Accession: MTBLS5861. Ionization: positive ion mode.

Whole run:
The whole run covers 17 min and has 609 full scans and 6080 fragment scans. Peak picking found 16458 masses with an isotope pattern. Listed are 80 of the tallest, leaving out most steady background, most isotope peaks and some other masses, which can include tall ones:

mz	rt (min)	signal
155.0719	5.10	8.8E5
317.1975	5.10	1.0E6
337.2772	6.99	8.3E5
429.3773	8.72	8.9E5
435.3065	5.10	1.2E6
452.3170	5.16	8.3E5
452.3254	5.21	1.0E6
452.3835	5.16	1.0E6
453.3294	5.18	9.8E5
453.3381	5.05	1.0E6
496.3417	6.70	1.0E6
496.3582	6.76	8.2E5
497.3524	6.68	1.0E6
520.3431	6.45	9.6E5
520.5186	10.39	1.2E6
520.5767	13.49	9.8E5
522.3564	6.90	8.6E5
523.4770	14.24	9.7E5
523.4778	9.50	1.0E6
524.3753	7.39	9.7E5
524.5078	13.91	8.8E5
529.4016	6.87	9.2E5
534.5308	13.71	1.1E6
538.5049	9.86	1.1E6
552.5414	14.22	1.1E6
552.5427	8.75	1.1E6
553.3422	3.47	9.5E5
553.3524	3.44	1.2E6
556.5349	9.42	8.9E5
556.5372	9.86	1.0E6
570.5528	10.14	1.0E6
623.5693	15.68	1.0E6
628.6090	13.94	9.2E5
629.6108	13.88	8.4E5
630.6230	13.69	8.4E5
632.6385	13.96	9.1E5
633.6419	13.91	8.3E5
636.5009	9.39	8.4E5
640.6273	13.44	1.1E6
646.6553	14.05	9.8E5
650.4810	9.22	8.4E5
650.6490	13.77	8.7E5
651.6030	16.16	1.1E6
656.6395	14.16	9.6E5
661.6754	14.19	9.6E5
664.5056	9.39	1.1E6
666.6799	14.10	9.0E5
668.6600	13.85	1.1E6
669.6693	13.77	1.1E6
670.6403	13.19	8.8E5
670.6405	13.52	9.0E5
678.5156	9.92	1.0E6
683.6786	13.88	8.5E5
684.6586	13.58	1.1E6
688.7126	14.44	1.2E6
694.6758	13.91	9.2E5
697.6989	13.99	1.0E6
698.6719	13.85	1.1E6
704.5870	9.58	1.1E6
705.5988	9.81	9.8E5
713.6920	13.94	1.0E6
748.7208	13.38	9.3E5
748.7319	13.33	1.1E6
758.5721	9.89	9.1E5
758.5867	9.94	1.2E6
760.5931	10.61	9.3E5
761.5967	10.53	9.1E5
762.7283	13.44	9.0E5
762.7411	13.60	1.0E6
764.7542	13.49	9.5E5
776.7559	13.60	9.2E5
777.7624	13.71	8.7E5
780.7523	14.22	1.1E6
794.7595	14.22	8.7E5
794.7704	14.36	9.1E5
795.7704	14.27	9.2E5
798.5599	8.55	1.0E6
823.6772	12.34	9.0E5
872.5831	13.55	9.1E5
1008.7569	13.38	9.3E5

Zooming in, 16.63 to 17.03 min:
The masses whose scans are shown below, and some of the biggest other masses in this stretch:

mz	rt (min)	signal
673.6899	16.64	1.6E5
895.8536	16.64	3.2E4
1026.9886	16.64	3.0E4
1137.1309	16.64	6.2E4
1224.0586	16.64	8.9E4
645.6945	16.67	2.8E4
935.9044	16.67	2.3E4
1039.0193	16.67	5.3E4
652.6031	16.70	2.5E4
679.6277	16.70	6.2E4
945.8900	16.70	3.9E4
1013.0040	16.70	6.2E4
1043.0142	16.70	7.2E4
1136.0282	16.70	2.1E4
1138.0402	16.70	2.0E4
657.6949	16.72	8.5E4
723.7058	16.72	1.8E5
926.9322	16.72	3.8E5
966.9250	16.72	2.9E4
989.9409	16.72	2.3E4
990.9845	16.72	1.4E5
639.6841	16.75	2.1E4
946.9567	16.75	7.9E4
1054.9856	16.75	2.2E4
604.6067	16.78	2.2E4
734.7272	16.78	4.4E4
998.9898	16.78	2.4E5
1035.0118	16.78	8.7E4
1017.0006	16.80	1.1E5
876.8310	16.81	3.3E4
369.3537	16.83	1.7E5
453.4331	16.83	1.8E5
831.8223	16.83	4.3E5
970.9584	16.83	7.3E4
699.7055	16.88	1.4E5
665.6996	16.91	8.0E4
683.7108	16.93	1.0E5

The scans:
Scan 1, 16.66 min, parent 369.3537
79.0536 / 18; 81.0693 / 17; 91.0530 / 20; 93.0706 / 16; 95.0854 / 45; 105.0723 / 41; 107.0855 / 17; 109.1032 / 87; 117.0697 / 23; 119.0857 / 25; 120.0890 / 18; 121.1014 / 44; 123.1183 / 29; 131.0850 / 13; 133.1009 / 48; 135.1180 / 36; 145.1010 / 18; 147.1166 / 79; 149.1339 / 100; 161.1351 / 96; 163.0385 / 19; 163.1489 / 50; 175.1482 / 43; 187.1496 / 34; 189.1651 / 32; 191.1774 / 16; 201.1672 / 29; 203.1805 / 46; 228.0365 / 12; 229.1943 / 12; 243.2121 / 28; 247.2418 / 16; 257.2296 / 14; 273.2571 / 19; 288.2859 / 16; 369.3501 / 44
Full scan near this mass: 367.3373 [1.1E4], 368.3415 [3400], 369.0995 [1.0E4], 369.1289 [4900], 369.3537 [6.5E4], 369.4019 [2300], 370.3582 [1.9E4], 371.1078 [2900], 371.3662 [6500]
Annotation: Likely formula C27H48O2 ([M+H-2H2O]+, ion C27H45+). Likely class: Steroids and steroid derivatives.
Peak formulas, by exact mass: 79.0536 C6H7+; 81.0693 C6H9+; 93.0706 C7H9+; 95.0854 C7H11+; 107.0855 C8H11+; 117.0697 C9H9+; 119.0857 C9H11+; 121.1014 C9H13+; 123.1183 C9H15+; 131.0850 C10H11+; 133.1009 C10H13+; 135.1180 C10H15+; 145.1010 C11H13+; 147.1166 C11H15+; 149.1339 C11H17+; 163.1489 C12H19+; 175.1482 C13H19+; 187.1496 C14H19+; 189.1651 C14H21+; 203.1805 C15H23+; 243.2121 C18H27+; 247.2418 C18H31+; 273.2571 C20H33+ (C7H12 lost); 369.3501 precursor
Ranked candidates for C27H48O2 [M+H-2H2O]+: 5-beta-cholestan-3-beta,6-beta-diol, CC(C)CCCC(C)C1CCC2C3CC(O)C4CC(O)CCC4(C)C3CCC12C: 0.13; CC(C)CCCC(C)C1CCC2C3CCC4CC(O)CC(O)C4(C)C3CCC12C: 0.06; 5beta-cholestane-3alpha,7alpha-diol, CC(C)CCCC(C)C1CCC2C3C(O)CC4CC(O)CCC4(C)C3CCC12C: 0.05; 5alpha-Hydroxycholesterol, CC(C)CCCC(C)C1CCC2C3CCC4(O)CC(O)CCC4(C)C3CCC12C: 0.05; none of these: 0.71

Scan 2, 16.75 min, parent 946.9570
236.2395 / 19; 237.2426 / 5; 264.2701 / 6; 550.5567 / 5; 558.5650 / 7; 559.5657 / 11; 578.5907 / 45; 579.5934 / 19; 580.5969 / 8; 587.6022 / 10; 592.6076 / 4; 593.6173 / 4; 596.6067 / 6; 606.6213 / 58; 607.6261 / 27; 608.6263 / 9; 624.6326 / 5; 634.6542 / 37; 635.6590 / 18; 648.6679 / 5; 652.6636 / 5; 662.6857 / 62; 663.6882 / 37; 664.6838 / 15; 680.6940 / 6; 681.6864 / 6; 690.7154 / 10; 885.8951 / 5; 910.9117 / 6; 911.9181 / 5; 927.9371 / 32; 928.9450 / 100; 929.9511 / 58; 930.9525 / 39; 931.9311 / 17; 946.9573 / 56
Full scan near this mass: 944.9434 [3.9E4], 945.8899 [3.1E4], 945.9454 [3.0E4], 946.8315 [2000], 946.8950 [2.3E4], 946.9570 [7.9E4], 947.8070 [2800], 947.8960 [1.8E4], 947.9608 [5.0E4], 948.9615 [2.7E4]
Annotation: Probably Cer 62:1;O3, C62H123NO4, as [M+H]+.
Peak formulas, by exact mass: 236.2395 C16H30N+; 264.2701 C18H34N+; 550.5567 C36H72NO2+; 578.5907 C38H76NO2+; 592.6076 C39H78NO2+; 606.6213 C40H80NO2+; 624.6326 C40H82NO3+; 634.6542 C42H84NO2+; 648.6679 C43H86NO2+; 652.6636 C42H86NO3+; 662.6857 C44H88NO2+; 680.6940 C44H90NO3+; 690.7154 C46H92NO2+; 911.9181 C62H119O3+ (H2O + NH3 lost); 928.9450 C62H122NO3+ (H2O lost); 946.9573 precursor

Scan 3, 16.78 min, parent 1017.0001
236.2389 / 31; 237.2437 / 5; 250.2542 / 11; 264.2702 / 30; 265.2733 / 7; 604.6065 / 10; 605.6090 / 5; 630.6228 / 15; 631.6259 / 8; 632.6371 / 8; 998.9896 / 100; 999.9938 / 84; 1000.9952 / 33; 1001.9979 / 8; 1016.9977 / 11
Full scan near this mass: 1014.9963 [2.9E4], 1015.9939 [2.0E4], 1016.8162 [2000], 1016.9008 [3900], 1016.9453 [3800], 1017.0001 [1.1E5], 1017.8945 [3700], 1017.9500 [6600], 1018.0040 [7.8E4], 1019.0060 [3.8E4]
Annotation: Ion formula probably C66H130NO5+.
Peak formulas, by exact mass: 236.2389 C16H30N+; 250.2542 C17H32N+; 264.2702 C18H34N+; 604.6065 C40H78NO2+; 630.6228 C42H80NO2+; 632.6371 C42H82NO2+; 998.9896 C66H128NO4+ (H2O lost); 1016.9977 precursor

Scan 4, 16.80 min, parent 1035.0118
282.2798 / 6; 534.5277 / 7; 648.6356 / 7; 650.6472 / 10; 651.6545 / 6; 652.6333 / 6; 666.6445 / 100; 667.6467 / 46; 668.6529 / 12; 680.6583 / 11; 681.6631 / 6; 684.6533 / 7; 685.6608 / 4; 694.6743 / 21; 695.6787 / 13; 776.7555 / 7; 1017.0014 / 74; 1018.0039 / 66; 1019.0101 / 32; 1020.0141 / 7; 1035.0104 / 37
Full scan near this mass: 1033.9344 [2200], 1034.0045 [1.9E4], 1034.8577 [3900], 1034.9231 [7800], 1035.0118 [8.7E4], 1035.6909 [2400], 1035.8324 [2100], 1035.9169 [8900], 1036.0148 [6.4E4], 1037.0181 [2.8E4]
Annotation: The ion is C66H132NO6+.
Peak formulas, by exact mass: 282.2798 C18H36NO+; 648.6356 C42H82NO3+; 650.6472 C42H84NO3+; 666.6445 C42H84NO4+; 680.6583 C43H86NO4+; 684.6533 C42H86NO5+; 694.6743 C44H88NO4+; 776.7555 C50H98NO4+; 1017.0014 C66H130NO5+ (H2O lost); 1035.0104 precursor
Ranked candidates for C66H131NO6 [M+H]+: CCCCCCCCCCCCCCCCCC(=O)OCCCCCCCCCCCCCCCCCCCCCCCCCCCCCC(=O)NC(CO)C(O)C(O)CCCCCCCCCCCCCC: 0.11; none of these: 0.89

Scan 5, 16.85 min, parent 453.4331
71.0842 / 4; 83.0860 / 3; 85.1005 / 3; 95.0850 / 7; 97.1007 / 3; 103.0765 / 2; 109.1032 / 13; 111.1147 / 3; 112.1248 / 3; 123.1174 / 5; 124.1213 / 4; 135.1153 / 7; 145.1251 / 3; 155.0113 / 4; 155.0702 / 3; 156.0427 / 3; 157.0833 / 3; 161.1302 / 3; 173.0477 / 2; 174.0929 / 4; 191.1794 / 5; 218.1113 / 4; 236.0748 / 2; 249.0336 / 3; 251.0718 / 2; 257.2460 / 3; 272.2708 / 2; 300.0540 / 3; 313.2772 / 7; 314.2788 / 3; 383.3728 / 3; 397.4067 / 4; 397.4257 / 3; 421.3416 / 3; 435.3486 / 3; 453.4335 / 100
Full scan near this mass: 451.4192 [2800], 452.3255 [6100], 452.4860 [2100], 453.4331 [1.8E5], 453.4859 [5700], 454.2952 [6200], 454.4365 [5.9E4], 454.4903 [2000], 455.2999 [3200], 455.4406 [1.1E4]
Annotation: Ion formula probably C29H57O3+.

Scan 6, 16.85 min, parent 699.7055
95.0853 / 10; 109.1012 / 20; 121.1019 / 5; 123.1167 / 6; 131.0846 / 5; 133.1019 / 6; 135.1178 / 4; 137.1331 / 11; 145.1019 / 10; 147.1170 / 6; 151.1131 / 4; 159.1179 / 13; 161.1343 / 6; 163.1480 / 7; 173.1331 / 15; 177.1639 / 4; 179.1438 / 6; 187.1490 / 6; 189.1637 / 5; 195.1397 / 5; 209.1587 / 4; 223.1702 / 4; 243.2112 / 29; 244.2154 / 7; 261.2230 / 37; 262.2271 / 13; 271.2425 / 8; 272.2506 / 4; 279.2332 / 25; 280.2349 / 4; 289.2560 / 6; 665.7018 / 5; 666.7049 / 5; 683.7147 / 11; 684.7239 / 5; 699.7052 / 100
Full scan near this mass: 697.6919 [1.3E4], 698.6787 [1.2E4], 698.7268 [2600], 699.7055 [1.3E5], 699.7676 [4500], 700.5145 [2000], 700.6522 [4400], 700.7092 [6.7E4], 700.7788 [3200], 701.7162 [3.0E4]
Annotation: Tentative formulas, best first: C48H91O2+, score 0.80. Top candidate: [M+H]+ of C48H90O2. Under C48H91O2+: assigned ions: 279.2332 C18H31O2+, 271.2425 C20H31+, 261.2230 C18H29O+, 243.2112 C18H27+, 223.1702 C14H23O2+, 195.1397 C12H19O2+, 189.1637 C14H21+, 187.1490 C14H19+, 179.1438 C12H19O+, 177.1639 C13H21+, 173.1331 C13H17+, 163.1480 C12H19+, 159.1179 C12H15+, 151.1131 C10H15O+, 147.1170 C11H15+, 145.1019 C11H13+, 137.1331 C10H17+, 135.1178 C10H15+, 133.1019 C10H13+, 123.1167 C9H15+, 121.1019 C9H13+, 109.1012 C8H13+, 95.0853 C7H11+. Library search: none.

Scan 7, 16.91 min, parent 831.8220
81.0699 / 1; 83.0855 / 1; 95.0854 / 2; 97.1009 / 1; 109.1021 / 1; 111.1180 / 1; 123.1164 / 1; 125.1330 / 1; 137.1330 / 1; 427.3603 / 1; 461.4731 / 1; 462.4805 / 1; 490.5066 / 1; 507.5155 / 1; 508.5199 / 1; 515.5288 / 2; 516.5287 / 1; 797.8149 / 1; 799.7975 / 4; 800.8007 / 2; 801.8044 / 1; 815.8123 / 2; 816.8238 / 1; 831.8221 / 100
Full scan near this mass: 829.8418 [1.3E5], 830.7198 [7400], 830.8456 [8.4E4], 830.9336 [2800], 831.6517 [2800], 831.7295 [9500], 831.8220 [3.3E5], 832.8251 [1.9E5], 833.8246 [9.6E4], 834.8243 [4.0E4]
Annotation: Precursor loses CH4O to 799.7975. By mass alone: 137.1330 C10H17+, 125.1330 C9H17+, 111.1180 C8H15+, 109.1021 C8H13+, 97.1009 C7H13+, 95.0854 C7H11+, 83.0855 C6H11+, 81.0699 C6H9+. Formula: undetermined. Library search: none.

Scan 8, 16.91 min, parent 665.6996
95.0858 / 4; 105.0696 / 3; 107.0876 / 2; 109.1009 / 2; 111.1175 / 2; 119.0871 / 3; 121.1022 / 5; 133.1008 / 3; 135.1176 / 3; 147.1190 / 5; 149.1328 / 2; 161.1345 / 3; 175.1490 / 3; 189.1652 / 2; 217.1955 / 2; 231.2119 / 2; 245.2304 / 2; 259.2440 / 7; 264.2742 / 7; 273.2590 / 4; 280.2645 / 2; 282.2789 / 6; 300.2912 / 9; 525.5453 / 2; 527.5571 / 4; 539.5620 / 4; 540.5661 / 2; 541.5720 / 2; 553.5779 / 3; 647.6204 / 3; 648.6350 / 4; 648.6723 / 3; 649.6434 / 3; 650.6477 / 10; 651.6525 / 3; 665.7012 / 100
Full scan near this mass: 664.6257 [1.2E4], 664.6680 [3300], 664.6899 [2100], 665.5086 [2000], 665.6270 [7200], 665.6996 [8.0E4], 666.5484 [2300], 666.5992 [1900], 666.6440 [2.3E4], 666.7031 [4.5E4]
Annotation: Precursor loses NH3 to 648.6723. By mass alone: 149.1328 C11H17+, 135.1176 C10H15+, 121.1022 C9H13+, 111.1175 C8H15+, 109.1009 C8H13+, 105.0696 C8H9+, 95.0858 C7H11+. Formula: undetermined. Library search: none.

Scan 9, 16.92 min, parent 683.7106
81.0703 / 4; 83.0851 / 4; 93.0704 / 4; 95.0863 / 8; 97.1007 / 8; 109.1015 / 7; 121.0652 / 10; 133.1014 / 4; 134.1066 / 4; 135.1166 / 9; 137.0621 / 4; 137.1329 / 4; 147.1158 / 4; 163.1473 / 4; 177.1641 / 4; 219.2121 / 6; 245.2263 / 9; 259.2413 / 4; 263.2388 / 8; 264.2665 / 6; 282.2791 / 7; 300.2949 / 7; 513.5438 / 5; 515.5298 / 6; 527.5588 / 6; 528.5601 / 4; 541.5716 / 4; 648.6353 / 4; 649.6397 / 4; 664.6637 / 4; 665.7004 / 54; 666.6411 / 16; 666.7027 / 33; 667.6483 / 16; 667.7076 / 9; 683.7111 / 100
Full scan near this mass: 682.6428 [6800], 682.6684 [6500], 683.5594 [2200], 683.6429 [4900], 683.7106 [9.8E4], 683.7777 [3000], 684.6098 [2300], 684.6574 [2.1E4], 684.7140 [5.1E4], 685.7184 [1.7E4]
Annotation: Precursor loses H2O to 665.7004. By mass alone: 137.1329 C10H17+, 135.1166 C10H15+, 133.1014 C10H13+, 109.1015 C8H13+, 97.1007 C7H13+, 95.0863 C7H11+, 93.0704 C7H9+, 83.0851 C6H11+, 81.0703 C6H9+. Formula: undetermined. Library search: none.

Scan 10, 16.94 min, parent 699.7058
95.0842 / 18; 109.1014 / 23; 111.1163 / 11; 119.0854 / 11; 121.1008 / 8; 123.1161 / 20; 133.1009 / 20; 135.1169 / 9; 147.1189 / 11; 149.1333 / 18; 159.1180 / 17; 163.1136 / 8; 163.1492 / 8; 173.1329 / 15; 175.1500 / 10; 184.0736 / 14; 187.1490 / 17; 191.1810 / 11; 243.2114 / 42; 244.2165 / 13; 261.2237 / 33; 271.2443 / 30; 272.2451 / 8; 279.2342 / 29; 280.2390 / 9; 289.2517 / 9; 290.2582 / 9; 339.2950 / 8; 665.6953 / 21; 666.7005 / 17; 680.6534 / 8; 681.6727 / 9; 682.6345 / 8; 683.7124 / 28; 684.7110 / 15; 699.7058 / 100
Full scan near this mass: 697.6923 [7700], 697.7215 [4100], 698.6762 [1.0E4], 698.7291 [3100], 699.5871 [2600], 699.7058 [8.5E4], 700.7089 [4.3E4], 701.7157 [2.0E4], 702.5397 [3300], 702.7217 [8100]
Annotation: Tentative formulas, best first: C48H91O2+, score 0.84. Top candidate: [M+H]+ of C48H90O2. Under C48H91O2+: assigned ions: 289.2517 C20H33O+, 279.2342 C18H31O2+, 271.2443 C20H31+, 261.2237 C18H29O+, 243.2114 C18H27+, 191.1810 C14H23+, 187.1490 C14H19+, 173.1329 C13H17+, 163.1492 C12H19+, 159.1180 C12H15+, 149.1333 C11H17+, 135.1169 C10H15+, 133.1009 C10H13+, 121.1008 C9H13+, 119.0854 C9H11+, 111.1163 C8H15+, 109.1014 C8H13+. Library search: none.

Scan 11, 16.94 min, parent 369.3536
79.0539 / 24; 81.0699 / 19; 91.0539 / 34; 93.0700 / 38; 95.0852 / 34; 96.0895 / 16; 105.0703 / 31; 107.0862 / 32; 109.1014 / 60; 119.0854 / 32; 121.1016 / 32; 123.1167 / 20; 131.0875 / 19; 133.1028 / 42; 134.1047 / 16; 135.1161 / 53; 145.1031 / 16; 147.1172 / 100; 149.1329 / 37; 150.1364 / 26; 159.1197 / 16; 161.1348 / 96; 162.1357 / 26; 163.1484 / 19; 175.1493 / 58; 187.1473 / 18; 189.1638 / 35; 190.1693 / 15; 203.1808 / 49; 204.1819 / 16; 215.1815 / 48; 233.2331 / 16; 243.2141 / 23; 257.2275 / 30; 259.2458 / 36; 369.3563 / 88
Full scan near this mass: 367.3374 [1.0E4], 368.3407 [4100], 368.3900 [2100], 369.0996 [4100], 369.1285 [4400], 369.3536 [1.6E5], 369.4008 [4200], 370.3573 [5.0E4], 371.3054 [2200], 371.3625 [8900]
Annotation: By mass alone: 163.1484 C12H19+, 149.1329 C11H17+, 147.1172 C11H15+, 123.1167 C9H15+, 121.1016 C9H13+, 119.0854 C9H11+, 109.1014 C8H13+, 107.0862 C8H11+, 105.0703 C8H9+, 95.0852 C7H11+, 93.0700 C7H9+, 91.0539 C7H7+, 81.0699 C6H9+, 79.0539 C6H7+. Commonly read as 91.0539 (benzyl or tropylium), though other structures fit. Formula: undetermined. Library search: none.

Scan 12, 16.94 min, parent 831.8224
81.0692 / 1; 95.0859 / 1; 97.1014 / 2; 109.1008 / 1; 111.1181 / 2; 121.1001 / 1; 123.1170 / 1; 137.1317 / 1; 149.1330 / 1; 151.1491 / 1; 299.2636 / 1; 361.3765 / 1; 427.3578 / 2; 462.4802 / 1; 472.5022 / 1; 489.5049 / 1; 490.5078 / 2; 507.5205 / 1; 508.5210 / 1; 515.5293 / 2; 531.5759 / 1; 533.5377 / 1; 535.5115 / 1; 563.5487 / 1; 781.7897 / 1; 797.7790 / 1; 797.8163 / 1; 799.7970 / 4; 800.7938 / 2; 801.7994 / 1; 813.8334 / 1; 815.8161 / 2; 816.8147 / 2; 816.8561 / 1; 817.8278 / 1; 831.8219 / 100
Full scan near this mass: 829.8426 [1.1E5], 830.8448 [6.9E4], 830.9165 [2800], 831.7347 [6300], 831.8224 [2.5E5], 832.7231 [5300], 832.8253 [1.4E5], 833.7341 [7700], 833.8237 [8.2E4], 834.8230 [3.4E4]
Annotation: Precursor loses CH4O to 799.7970. By mass alone: 151.1491 C11H19+, 149.1330 C11H17+, 123.1170 C9H15+, 111.1181 C8H15+, 109.1008 C8H13+, 97.1014 C7H13+, 95.0859 C7H11+. Formula: undetermined. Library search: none.

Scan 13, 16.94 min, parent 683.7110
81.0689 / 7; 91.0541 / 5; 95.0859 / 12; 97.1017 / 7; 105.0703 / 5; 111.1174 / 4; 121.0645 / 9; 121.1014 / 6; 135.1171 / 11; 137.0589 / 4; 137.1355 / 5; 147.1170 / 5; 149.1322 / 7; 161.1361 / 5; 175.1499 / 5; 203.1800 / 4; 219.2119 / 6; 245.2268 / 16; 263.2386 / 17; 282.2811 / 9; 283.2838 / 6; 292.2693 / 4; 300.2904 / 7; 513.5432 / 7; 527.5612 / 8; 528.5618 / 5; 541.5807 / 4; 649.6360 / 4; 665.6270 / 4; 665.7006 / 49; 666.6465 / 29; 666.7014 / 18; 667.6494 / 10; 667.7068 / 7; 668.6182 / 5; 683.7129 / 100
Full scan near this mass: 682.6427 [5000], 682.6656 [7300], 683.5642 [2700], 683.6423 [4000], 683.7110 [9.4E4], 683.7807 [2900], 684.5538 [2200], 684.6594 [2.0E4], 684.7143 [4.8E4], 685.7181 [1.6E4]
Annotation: Precursor loses H2O to 665.7006. By mass alone: 147.1170 C11H15+, 135.1171 C10H15+, 121.1014 C9H13+, 111.1174 C8H15+, 105.0703 C8H9+, 97.1017 C7H13+, 95.0859 C7H11+, 91.0541 C7H7+. Formula: undetermined. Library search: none.

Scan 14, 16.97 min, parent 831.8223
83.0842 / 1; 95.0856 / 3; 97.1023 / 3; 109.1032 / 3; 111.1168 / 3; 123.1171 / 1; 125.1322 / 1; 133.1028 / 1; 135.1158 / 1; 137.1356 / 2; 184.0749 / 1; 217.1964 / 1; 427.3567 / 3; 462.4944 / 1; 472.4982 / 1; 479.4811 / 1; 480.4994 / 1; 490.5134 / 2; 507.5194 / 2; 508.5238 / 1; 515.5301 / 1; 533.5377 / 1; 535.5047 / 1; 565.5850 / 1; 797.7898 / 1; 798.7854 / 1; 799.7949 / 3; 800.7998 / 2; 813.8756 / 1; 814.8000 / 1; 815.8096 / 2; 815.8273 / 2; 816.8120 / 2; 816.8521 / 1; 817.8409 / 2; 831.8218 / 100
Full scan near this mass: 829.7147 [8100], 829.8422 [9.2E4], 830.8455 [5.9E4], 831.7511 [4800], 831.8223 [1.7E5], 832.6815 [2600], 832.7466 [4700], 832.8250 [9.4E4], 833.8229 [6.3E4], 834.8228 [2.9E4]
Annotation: Precursor loses CH4O to 799.7949. By mass alone: 125.1322 C9H17+, 123.1171 C9H15+, 111.1168 C8H15+, 97.1023 C7H13+, 95.0856 C7H11+. Formula: undetermined. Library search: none.

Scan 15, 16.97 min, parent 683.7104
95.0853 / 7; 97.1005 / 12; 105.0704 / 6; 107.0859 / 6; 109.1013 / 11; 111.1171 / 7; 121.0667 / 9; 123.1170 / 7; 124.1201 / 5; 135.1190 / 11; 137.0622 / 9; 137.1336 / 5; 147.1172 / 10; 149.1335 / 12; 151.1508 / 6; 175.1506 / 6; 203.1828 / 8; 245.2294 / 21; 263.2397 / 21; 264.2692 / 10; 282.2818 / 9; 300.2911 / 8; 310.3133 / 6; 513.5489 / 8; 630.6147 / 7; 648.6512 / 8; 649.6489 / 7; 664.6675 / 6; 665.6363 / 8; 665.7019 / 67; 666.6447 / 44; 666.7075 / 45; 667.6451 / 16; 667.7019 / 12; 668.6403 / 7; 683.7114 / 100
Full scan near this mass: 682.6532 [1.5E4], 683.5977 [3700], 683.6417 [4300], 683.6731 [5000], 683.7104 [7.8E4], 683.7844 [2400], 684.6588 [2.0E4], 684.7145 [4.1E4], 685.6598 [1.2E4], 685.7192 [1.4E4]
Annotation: By mass alone: 149.1335 C11H17+, 147.1172 C11H15+, 137.1336 C10H17+, 123.1170 C9H15+, 111.1171 C8H15+, 109.1013 C8H13+, 107.0859 C8H11+, 105.0704 C8H9+, 97.1005 C7H13+, 95.0853 C7H11+. Formula: undetermined. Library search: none.

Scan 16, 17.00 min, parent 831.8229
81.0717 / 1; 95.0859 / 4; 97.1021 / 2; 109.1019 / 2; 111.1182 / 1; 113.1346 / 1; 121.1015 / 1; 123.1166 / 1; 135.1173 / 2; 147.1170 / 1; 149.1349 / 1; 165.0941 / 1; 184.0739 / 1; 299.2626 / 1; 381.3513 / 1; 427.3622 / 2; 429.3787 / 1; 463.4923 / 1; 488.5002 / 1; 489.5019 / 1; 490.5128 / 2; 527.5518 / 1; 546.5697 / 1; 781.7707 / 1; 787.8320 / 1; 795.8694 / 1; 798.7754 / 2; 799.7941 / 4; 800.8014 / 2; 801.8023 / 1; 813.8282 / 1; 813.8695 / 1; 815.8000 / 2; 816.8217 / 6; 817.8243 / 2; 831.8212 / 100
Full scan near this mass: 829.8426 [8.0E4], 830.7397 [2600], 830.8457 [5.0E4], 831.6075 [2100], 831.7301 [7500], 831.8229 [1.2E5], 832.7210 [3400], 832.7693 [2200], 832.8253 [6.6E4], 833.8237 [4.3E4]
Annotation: Precursor loses CH4O to 799.7941, CO2 to 787.8320. By mass alone: 147.1170 C11H15+, 135.1173 C10H15+, 123.1166 C9H15+, 121.1015 C9H13+, 111.1182 C8H15+, 109.1019 C8H13+, 97.1021 C7H13+, 95.0859 C7H11+. Formula: undetermined. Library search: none.

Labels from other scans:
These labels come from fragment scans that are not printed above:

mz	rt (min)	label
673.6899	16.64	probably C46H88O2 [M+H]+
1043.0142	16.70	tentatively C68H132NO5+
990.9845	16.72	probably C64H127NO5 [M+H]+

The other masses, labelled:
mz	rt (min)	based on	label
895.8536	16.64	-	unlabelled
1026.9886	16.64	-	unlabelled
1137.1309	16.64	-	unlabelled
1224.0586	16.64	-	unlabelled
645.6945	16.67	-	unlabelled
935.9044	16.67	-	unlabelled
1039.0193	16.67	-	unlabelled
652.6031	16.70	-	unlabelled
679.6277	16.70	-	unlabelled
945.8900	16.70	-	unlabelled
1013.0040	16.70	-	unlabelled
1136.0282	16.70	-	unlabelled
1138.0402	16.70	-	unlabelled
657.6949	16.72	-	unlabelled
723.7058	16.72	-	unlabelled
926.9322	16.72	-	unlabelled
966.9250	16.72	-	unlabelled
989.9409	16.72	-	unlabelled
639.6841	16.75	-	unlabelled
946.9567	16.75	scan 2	likely Cer 62:1;O3, C62H123NO4 [M+H]+
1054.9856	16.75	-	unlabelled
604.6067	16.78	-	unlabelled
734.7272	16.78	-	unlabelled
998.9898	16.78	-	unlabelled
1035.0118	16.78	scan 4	C66H132NO6+
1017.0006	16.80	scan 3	tentatively C66H130NO5+
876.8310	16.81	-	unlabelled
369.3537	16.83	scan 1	probably C27H48O2 [M+H-2H2O]+
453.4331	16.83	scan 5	tentatively C29H57O3+
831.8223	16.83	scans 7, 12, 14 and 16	unlabelled
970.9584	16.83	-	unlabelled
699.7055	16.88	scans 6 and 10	unlabelled
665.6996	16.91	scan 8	unlabelled
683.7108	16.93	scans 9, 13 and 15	unlabelled